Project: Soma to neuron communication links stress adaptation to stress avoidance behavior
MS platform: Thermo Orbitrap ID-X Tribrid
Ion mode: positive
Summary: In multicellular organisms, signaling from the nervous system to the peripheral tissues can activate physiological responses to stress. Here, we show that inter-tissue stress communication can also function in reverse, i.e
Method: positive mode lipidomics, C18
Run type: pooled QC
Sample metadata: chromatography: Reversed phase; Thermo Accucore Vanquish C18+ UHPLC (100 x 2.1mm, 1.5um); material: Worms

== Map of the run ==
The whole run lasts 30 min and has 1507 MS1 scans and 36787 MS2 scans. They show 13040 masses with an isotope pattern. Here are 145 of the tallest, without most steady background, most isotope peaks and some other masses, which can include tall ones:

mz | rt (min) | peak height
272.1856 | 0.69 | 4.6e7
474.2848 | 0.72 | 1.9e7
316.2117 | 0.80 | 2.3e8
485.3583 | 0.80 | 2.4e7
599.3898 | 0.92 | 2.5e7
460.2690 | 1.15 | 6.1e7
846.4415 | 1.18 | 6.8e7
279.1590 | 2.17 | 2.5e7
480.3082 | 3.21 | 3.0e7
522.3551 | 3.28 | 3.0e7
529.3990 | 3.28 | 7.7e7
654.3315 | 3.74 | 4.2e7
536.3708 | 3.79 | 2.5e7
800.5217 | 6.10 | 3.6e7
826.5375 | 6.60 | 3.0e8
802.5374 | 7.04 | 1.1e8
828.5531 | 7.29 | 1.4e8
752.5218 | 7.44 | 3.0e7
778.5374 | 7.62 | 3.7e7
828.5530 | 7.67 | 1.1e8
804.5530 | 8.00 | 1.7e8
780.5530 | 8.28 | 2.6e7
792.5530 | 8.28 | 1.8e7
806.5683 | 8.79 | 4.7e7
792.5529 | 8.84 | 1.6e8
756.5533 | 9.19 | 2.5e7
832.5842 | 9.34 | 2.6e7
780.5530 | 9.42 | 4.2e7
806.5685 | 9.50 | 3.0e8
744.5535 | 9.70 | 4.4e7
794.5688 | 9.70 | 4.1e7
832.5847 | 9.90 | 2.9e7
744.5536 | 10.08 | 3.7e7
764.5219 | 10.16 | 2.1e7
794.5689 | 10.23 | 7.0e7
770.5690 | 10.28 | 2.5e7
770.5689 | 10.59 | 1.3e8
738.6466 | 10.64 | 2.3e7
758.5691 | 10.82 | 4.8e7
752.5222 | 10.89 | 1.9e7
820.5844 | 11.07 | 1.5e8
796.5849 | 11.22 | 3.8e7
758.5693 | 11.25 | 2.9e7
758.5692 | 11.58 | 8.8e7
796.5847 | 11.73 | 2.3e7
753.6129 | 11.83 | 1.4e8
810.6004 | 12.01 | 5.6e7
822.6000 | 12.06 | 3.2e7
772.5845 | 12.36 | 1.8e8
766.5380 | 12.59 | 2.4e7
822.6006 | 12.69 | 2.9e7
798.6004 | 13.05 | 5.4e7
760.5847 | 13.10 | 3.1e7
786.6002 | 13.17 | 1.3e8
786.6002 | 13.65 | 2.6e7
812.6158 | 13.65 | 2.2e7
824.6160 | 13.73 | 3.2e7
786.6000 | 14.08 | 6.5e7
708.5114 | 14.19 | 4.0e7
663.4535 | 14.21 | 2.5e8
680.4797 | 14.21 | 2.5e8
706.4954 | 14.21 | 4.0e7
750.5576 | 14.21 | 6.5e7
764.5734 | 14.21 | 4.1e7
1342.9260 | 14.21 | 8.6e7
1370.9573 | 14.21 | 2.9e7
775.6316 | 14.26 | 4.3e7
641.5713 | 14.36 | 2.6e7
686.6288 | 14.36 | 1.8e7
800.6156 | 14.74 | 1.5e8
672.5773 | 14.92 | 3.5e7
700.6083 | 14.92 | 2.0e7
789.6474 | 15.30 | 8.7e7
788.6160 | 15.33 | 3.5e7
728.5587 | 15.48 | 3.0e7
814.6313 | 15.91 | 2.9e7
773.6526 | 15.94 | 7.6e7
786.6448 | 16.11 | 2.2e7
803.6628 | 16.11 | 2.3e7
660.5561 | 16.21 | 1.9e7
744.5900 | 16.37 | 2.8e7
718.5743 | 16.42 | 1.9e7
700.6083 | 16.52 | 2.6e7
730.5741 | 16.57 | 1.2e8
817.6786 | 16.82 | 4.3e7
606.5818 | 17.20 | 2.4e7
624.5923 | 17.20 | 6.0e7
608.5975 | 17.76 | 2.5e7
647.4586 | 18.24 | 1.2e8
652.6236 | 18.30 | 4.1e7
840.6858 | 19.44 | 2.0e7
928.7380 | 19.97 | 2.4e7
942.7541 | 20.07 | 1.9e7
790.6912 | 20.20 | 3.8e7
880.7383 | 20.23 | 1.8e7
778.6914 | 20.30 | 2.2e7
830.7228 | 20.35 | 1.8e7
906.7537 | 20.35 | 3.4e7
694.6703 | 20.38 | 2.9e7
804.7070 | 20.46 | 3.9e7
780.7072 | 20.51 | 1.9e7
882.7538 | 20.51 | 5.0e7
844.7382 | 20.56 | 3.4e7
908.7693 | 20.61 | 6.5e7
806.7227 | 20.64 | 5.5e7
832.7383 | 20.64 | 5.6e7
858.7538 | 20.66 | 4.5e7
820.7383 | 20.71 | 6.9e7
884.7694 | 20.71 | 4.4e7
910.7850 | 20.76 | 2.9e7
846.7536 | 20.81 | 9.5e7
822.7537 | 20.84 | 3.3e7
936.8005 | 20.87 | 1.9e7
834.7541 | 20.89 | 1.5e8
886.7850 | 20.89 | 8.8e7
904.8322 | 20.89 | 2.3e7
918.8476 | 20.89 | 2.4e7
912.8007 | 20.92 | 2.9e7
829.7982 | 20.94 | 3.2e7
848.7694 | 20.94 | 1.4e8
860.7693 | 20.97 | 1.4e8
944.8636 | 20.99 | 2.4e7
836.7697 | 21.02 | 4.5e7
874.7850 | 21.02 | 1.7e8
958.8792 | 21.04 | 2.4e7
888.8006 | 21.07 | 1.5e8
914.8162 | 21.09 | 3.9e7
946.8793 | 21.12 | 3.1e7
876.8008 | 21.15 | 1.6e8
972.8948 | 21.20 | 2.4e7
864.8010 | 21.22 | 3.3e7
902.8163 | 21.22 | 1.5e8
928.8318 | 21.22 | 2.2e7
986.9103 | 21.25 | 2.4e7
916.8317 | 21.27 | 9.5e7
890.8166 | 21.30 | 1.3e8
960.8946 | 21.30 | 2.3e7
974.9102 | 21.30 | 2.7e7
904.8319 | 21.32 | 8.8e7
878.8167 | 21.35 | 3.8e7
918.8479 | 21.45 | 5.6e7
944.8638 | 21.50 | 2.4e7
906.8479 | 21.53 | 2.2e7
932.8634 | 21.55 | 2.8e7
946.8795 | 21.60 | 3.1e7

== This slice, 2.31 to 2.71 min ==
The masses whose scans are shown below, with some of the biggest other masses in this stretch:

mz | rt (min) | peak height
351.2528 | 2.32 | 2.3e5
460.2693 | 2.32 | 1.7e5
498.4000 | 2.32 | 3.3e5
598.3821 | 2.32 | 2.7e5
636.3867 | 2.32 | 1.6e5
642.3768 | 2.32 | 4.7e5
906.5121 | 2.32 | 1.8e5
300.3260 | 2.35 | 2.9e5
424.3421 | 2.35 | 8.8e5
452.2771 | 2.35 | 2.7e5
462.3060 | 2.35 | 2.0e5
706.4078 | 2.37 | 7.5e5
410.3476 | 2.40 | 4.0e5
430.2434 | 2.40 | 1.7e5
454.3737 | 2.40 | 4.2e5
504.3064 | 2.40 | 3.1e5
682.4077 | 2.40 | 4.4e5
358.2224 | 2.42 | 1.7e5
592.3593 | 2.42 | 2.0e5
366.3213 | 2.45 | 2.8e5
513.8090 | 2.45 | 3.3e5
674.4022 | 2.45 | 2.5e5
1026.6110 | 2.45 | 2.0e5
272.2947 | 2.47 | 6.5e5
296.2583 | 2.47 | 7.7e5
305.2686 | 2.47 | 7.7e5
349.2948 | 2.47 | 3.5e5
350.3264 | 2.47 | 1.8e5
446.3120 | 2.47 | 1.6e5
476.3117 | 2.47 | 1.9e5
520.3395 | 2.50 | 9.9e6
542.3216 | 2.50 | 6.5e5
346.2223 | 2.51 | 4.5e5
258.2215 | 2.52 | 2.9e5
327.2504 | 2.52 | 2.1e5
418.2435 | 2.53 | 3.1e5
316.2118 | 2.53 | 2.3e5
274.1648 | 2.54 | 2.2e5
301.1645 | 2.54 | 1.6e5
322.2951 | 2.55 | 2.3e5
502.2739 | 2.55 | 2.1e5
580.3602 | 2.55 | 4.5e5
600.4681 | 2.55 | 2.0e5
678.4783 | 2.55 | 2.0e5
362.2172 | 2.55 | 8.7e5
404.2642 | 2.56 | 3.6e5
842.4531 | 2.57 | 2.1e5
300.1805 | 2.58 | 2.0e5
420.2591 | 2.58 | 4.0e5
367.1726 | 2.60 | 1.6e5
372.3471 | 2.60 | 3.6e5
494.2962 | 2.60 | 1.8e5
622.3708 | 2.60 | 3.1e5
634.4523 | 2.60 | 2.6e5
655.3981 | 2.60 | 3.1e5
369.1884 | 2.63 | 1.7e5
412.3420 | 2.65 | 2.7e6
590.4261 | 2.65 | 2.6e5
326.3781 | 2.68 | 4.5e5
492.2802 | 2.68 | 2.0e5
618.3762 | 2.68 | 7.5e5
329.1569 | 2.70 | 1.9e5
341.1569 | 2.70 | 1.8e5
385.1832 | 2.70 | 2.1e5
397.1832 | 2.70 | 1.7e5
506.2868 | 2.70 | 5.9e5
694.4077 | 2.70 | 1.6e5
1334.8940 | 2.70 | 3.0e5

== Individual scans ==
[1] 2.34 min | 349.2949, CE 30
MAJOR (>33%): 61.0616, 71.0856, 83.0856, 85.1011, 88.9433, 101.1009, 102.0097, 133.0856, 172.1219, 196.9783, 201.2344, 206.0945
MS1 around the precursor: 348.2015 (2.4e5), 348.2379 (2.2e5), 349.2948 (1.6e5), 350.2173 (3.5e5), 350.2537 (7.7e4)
Ion formula C19H41O5+; adduct and structure open. This scan alone may not settle the call. The spectrum may be mixed.

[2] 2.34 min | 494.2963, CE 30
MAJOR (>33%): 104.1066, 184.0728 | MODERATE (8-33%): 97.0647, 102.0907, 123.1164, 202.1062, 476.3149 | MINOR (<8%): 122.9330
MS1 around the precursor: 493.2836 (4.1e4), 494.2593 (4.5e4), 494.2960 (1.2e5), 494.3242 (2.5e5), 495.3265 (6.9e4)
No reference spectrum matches. No formula scored well. Low-mass fragments fit 123.1164 C9H15+, 104.1066 C5H14NO+, 97.0647 C6H9O+. Commonly read as 104.1066 (choline), though other structures fit. The spectrum may be mixed.

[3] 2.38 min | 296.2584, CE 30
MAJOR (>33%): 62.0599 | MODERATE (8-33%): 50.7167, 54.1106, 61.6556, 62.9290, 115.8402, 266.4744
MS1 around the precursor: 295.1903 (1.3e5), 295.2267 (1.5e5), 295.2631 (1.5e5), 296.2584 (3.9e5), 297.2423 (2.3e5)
Ion formula C18H34NO2+; adduct and structure open. Estimated probability 0.95. Likely class: Organonitrogen compounds.
Fragment ions:
62.0599 C2H8NO+

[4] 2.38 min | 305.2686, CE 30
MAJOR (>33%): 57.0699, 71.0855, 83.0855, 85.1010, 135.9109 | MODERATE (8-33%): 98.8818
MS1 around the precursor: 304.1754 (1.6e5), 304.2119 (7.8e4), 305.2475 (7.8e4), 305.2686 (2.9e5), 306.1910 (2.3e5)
Likely formula C17H36O4 ([M+H]+, ion C17H37O4+). Estimated probability 0.95. Likely class: Organooxygen compounds.
Possible structures for C17H36O4 [M+H]+ (probability):
2-[2-(2-undecoxyethoxy)ethoxy]ethanol, CCCCCCCCCCCOCCOCCOCCO 17%
2-[2-[2-(8-methyldecoxy)ethoxy]ethoxy]ethanol, CCC(C)CCCCCCCOCCOCCOCCO 13%
other 70%
Fragment ions:
85.1010 C6H13+
83.0855 C6H11+
71.0855 C5H11+
57.0699 C4H9+

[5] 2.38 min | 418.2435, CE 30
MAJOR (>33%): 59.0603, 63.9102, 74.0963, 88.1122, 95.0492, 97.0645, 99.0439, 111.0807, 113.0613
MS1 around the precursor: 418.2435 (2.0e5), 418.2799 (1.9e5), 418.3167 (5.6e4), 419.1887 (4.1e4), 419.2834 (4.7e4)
Best ion formula, uncertain: C20H36NO8+. This scan alone may not settle the call. Estimated probability 0.71. The spectrum may be mixed.
Fragment ions:
111.0807 C7H11O+
99.0439 C5H7O2+
97.0645 C6H9O+
95.0492 C6H7O+
88.1122 C5H14N+
74.0963 C4H12N+

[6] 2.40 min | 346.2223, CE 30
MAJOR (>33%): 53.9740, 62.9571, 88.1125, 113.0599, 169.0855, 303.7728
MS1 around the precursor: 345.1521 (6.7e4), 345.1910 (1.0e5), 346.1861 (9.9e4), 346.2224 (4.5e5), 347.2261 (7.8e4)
Best ion formula, uncertain: C17H32NO6+. Estimated probability 0.69.
Fragment ions:
169.0855 C9H13O3+
113.0599 C6H9O2+
88.1125 C5H14N+

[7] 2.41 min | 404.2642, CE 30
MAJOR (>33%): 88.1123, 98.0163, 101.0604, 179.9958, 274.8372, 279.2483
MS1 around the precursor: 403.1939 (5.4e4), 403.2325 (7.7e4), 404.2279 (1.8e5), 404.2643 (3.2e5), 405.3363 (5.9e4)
Best ion formula, uncertain: C20H38NO7+. This scan alone may not settle the call.

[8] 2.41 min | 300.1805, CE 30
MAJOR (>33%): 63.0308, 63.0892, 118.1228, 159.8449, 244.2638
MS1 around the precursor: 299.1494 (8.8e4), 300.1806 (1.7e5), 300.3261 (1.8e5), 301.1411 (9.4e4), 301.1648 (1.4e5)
Best ion formula, uncertain: C15H26NO5+. This scan alone may not settle the call. The spectrum may be mixed.

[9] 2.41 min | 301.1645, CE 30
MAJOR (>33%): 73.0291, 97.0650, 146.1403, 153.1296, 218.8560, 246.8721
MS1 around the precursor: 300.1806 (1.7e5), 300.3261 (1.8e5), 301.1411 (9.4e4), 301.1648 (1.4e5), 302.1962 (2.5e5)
Best ion formula, uncertain: C15H25O6+. Another ion of the same compound would help confirm this. The spectrum may be mixed.

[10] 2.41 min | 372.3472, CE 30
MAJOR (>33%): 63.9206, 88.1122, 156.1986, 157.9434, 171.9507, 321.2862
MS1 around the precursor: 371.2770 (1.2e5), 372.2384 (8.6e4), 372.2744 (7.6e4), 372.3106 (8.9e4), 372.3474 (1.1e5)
Best ion formula, uncertain: C22H46NO3+. Some main peaks are unassigned, so the spectrum may be mixed. The spectrum may be mixed.

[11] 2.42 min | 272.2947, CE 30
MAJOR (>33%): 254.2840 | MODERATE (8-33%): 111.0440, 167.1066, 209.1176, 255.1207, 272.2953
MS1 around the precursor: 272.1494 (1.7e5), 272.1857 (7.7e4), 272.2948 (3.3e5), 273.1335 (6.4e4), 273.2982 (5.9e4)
Likely formula C17H37NO ([M+H]+, ion C17H38NO+). Estimated probability 0.97.
Fragment ions:
272.2953 C17H38NO+ precursor
254.2840 C17H36N+

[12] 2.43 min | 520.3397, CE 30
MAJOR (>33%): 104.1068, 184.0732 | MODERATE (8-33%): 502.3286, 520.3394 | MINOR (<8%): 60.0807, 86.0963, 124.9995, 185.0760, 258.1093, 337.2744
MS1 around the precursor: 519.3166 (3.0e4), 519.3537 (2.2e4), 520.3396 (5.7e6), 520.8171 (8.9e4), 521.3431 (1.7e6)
Fragments are those of a lysophosphatidylcholine. Mass fits LPC 18:2, C26H50NO7P, as [M+H]+. The chain is known only by its carbons and double bonds.
Fragment ions:
520.3394 C26H51NO7P+ precursor
502.3286 C26H49NO6P+
184.0732 C5H15NO4P+
104.1068 C5H14NO+
86.0963 C5H12N+

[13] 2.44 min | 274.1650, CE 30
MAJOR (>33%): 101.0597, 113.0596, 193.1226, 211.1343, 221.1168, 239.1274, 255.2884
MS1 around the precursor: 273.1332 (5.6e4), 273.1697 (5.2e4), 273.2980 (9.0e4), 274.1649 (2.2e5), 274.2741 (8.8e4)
Likely formula C13H20O5 ([M+NH4]+, ion C13H24NO5+). Estimated probability 0.95.
Fragment ions:
239.1274 C13H19O4+
221.1168 C13H17O3+
193.1226 C12H17O2+
113.0596 C6H9O2+
101.0597 C5H9O2+

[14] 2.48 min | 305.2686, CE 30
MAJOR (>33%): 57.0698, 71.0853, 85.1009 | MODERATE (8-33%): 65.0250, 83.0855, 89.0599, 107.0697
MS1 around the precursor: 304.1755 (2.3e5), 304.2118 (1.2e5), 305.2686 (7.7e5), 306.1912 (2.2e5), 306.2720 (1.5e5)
Likely formula C17H36O4 ([M+H]+, ion C17H37O4+). Estimated probability 0.99. Likely class: Organooxygen compounds.
Possible structures for C17H36O4 [M+H]+ (probability):
2-[2-(2-undecoxyethoxy)ethoxy]ethanol, CCCCCCCCCCCOCCOCCOCCO 17%
2-[2-[2-(8-methyldecoxy)ethoxy]ethoxy]ethanol, CCC(C)CCCCCCCOCCOCCOCCO 13%
other 70%
Fragment ions:
107.0697 C4H11O3+
85.1009 C6H13+
83.0855 C6H11+
71.0853 C5H11+
57.0698 C4H9+

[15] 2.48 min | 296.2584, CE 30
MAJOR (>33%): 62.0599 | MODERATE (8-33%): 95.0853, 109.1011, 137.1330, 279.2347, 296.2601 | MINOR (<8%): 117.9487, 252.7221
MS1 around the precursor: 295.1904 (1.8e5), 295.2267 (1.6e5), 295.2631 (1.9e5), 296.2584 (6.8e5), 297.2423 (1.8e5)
Lipid: NAE 16:2 (C18H33NO2, [M+H]+).
Fragment ions:
296.2601 C18H34NO2+ precursor
137.1330 C10H17+
109.1011 C8H13+
95.0853 C7H11+
62.0599 C2H8NO+

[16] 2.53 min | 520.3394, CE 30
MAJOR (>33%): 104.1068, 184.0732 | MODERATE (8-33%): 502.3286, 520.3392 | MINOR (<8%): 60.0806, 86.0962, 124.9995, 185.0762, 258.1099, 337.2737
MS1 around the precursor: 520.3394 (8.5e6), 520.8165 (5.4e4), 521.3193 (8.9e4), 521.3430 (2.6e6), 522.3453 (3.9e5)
Fragments are those of a lysophosphatidylcholine. Mass fits LPC 18:2, C26H50NO7P, as [M+H]+.
Fragment ions:
520.3392 C26H51NO7P+ precursor
502.3286 C26H49NO6P+
184.0732 C5H15NO4P+
104.1068 C5H14NO+
86.0962 C5H12N+

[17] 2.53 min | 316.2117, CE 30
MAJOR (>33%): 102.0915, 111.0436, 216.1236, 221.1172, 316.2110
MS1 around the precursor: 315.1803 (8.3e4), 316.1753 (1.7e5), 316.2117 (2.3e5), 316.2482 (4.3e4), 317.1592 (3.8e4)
Ion formula C16H30NO5+; adduct and structure open. Estimated probability 0.96.
Possible structures for C16H29NO5 [M+H]+ (probability):
COC(=O)CCC(=O)OCCN1C(C)(C)CC(O)CC1(C)C 18%
other 82%
Fragment ions:
316.2110 C16H30NO5+ precursor
221.1172 C13H17O3+
111.0436 C6H7O2+
102.0915 C5H12NO+

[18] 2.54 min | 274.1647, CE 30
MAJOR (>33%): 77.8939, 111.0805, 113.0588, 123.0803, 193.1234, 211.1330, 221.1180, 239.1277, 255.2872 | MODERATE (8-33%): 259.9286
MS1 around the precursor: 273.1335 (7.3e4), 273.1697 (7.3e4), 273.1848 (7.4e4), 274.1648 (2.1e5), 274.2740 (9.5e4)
Likely formula C13H20O5 ([M+NH4]+, ion C13H24NO5+). Estimated probability 0.93.
Fragment ions:
239.1277 C13H19O4+
211.1330 C12H19O3+
123.0803 C8H11O+
113.0588 C6H9O2+
111.0805 C7H11O+

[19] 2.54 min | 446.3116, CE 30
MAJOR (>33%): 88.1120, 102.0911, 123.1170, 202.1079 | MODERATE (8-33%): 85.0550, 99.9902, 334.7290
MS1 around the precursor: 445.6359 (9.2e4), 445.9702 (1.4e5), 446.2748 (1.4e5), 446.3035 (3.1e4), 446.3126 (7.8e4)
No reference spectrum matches. No formula scored well. Low-mass fragments fit 123.1170 C9H15+, 102.0911 C5H12NO+, 88.1120 C5H14N+. The spectrum may be mixed.

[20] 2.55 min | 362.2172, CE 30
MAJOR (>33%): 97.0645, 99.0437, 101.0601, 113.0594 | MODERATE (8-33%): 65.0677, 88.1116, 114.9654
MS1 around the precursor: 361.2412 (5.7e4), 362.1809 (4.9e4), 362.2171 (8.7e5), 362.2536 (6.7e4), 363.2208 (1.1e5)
Ion formula C17H32NO7+; adduct and structure open. Estimated probability 0.97.
Fragment ions:
113.0594 C6H9O2+
101.0601 C5H9O2+
99.0437 C5H7O2+
97.0645 C6H9O+

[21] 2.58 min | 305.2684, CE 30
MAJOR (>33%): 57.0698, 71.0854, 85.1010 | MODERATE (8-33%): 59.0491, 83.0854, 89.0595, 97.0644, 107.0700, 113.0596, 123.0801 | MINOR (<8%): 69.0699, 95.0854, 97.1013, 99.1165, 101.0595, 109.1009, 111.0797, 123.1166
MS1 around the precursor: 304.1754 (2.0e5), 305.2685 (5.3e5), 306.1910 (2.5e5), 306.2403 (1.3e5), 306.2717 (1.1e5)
Likely formula C17H36O4 ([M+H]+, ion C17H37O4+). Estimated probability 0.95. Likely class: Organooxygen compounds.
Possible structures for C17H36O4 [M+H]+ (probability):
2-[2-(2-undecoxyethoxy)ethoxy]ethanol, CCCCCCCCCCCOCCOCCOCCO 17%
2-[2-[2-(8-methyldecoxy)ethoxy]ethoxy]ethanol, CCC(C)CCCCCCCOCCOCCOCCO 13%
other 70%
Fragment ions:
123.1166 C9H15+
123.0801 C8H11O+
113.0596 C6H9O2+
111.0797 C7H11O+
109.1009 C8H13+
107.0700 C4H11O3+
101.0595 C5H9O2+
99.1165 C7H15+
97.1013 C7H13+
97.0644 C6H9O+
95.0854 C7H11+
85.1010 C6H13+
83.0854 C6H11+
71.0854 C5H11+
69.0699 C5H9+
59.0491 C3H7O+
57.0698 C4H9+

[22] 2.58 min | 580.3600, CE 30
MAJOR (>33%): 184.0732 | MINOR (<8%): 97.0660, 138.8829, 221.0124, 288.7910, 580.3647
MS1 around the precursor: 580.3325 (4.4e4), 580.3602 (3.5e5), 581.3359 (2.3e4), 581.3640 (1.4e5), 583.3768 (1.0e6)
Tentatively the lipid PC 20:1;O (C28H54NO9P, [M+H]+). This scan alone may not settle the call. Estimated probability 0.52.
Fragment ions:
580.3647 C28H55NO9P+ precursor
184.0732 C5H15NO4P+

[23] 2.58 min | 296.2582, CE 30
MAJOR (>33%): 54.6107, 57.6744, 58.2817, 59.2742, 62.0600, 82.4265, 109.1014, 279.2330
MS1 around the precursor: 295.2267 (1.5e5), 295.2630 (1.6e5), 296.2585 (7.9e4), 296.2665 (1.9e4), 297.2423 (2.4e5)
Tentatively the lipid NAE 16:2 (C18H33NO2, [M+H]+). Some main peaks are unassigned, so the spectrum may be mixed. The spectrum may be mixed.

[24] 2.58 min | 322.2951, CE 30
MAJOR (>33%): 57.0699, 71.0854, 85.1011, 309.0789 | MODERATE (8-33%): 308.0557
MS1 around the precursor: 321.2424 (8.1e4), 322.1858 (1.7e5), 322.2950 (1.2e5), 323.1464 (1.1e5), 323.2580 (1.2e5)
Ion formula C17H40NO4+; adduct and structure open. Another ion of the same compound would help confirm this. Estimated probability 0.94.
Fragment ions:
85.1011 C6H13+
71.0854 C5H11+
57.0699 C4H9+

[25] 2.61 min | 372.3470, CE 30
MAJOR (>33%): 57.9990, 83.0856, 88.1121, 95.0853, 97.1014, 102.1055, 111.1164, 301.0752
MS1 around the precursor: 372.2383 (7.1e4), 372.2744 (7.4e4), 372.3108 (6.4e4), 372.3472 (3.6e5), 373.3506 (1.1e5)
Ion formula C22H46NO3+; adduct and structure open. Estimated probability 0.99.
Fragment ions:
111.1164 C8H15+
97.1014 C7H13+
95.0853 C7H11+
88.1121 C5H14N+
83.0856 C6H11+

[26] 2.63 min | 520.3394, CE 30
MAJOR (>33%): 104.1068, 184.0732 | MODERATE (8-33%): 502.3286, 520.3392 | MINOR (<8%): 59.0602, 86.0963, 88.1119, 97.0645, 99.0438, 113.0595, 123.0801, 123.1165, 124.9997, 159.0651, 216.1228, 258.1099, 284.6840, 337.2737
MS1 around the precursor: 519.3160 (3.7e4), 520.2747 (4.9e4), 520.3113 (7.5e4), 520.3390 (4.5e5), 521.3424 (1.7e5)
Level 3: LPC 18:2 | C26H50NO7P | [M+H]+. The chain is known only by its carbons and double bonds.
Fragment ions:
520.3392 C26H51NO7P+ precursor
502.3286 C26H49NO6P+
216.1228 C10H18NO4+
184.0732 C5H15NO4P+
104.1068 C5H14NO+
86.0963 C5H12N+

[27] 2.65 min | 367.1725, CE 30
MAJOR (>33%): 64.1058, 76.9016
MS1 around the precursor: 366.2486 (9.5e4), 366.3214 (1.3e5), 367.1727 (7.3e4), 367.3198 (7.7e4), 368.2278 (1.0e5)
Best ion formula, uncertain: C17H28NaO7+. Another ion of the same compound would help confirm this. Some main peaks are unassigned, so the spectrum may be mixed. The spectrum may be mixed.

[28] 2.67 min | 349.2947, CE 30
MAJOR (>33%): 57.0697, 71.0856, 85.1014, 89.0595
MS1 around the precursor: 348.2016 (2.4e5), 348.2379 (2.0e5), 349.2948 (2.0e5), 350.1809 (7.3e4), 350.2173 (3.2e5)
Likely formula C19H40O5 ([M+H]+, ion C19H41O5+). Estimated probability 0.98. Likely class: Organooxygen compounds.
Possible structures for C19H40O5 [M+H]+ (probability):
2-[2-[2-(2-undecoxyethoxy)ethoxy]ethoxy]ethanol, CCCCCCCCCCCOCCOCCOCCOCCO 31%
2-[2-[2-[2-(8-methyldecoxy)ethoxy]ethoxy]ethoxy]ethanol, CCC(C)CCCCCCCOCCOCCOCCOCCO 4%
other 65%
Fragment ions:
85.1014 C6H13+
71.0856 C5H11+
57.0697 C4H9+

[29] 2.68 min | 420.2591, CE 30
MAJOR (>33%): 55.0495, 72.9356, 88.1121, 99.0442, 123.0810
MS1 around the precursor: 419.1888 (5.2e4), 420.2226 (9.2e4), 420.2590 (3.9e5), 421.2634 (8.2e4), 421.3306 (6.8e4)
Ion formula C20H38NO8+; adduct and structure open. Estimated probability 0.90.
Fragment ions:
123.0810 C8H11O+
99.0442 C5H7O2+
88.1121 C5H14N+

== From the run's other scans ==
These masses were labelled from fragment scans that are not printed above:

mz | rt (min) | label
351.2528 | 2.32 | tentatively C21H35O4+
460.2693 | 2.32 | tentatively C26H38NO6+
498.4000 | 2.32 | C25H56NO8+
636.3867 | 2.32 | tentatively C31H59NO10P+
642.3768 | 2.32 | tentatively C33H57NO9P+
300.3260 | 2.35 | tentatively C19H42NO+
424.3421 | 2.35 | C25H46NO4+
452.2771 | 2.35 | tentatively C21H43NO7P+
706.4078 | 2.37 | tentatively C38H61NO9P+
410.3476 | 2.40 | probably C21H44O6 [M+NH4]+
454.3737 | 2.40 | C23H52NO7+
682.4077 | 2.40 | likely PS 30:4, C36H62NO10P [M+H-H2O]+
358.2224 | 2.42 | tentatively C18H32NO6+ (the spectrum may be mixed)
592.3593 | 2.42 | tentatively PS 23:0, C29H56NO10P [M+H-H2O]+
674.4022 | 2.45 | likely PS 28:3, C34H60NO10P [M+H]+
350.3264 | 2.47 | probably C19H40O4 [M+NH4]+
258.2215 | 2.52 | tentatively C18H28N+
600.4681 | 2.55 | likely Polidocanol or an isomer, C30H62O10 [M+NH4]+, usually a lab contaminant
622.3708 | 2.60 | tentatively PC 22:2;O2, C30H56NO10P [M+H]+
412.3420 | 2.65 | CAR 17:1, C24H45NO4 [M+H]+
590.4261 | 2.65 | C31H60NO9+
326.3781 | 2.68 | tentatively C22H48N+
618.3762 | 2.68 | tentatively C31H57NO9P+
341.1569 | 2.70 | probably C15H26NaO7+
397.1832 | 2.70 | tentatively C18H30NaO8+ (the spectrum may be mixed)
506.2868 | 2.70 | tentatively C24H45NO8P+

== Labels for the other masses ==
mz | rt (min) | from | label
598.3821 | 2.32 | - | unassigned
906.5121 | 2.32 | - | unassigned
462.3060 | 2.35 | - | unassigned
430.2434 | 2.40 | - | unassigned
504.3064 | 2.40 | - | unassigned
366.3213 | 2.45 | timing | probably [M+NH4]+ of the molecule that gives 349.2948 (C19H40O5)
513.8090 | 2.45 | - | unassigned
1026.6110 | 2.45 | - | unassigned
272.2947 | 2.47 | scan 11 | probably C17H37NO [M+H]+
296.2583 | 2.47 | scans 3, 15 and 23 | NAE 16:2, C18H33NO2 [M+H]+
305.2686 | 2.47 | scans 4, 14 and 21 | probably C17H36O4 [M+H]+
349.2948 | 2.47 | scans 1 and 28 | probably C19H40O5 [M+H]+
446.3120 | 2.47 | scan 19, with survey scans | probably an isotope peak of 445.6360
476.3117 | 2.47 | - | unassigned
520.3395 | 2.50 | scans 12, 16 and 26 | LPC 18:2, C26H50NO7P [M+H]+
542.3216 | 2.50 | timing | probably [M+Na]+ of the molecule that gives 520.3395 (LPC 18:2)
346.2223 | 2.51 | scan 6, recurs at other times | tentatively C17H32NO6+ (perhaps background, or a peak's tail)
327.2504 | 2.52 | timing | probably [M+Na]+ of the molecule that gives 305.2686 (C17H36O4)
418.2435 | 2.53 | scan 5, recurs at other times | tentatively C20H36NO8+ (the spectrum may be mixed) (perhaps background, or a peak's tail)
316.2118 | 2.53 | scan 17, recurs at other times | C16H30NO5+ (perhaps background, or a peak's tail)
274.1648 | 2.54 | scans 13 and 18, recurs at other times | probably C13H20O5 [M+NH4]+ (perhaps background, or a peak's tail)
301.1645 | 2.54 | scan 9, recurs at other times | tentatively C15H25O6+ (the spectrum may be mixed) (perhaps background, or a peak's tail)
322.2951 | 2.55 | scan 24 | probably C17H40NO4+
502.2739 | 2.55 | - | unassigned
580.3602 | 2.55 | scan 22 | tentatively PC 20:1;O, C28H54NO9P [M+H]+
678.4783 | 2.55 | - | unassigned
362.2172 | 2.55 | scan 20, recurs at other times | C17H32NO7+ (perhaps background, or a peak's tail)
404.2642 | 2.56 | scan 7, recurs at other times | tentatively C20H38NO7+ (perhaps background, or a peak's tail)
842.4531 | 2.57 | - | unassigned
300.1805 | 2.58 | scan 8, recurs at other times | tentatively C15H26NO5+ (the spectrum may be mixed) (perhaps background, or a peak's tail)
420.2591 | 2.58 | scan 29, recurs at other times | C20H38NO8+ (perhaps background, or a peak's tail)
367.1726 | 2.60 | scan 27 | tentatively C17H28NaO7+ (the spectrum may be mixed)
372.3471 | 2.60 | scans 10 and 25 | tentatively C22H46NO3+ (the spectrum may be mixed)
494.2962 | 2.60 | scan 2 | unassigned
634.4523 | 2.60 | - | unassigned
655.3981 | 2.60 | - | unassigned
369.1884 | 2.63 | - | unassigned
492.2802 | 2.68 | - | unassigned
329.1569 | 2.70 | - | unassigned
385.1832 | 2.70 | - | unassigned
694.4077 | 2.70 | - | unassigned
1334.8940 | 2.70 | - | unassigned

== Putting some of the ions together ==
- At 2.47 min, 2 masses probably come from one molecule, C17H36O4: 305.2686 [M+H]+ and 327.2504 [M+Na]+.
- At 2.47 min, 2 masses probably come from one molecule, C19H40O5: 349.2948 [M+H]+ and 366.3213 [M+NH4]+.
- At 2.50 min, 2 masses probably come from one molecule, LPC 18:2 (C26H50NO7P): 520.3395 [M+H]+ and 542.3216 [M+Na]+.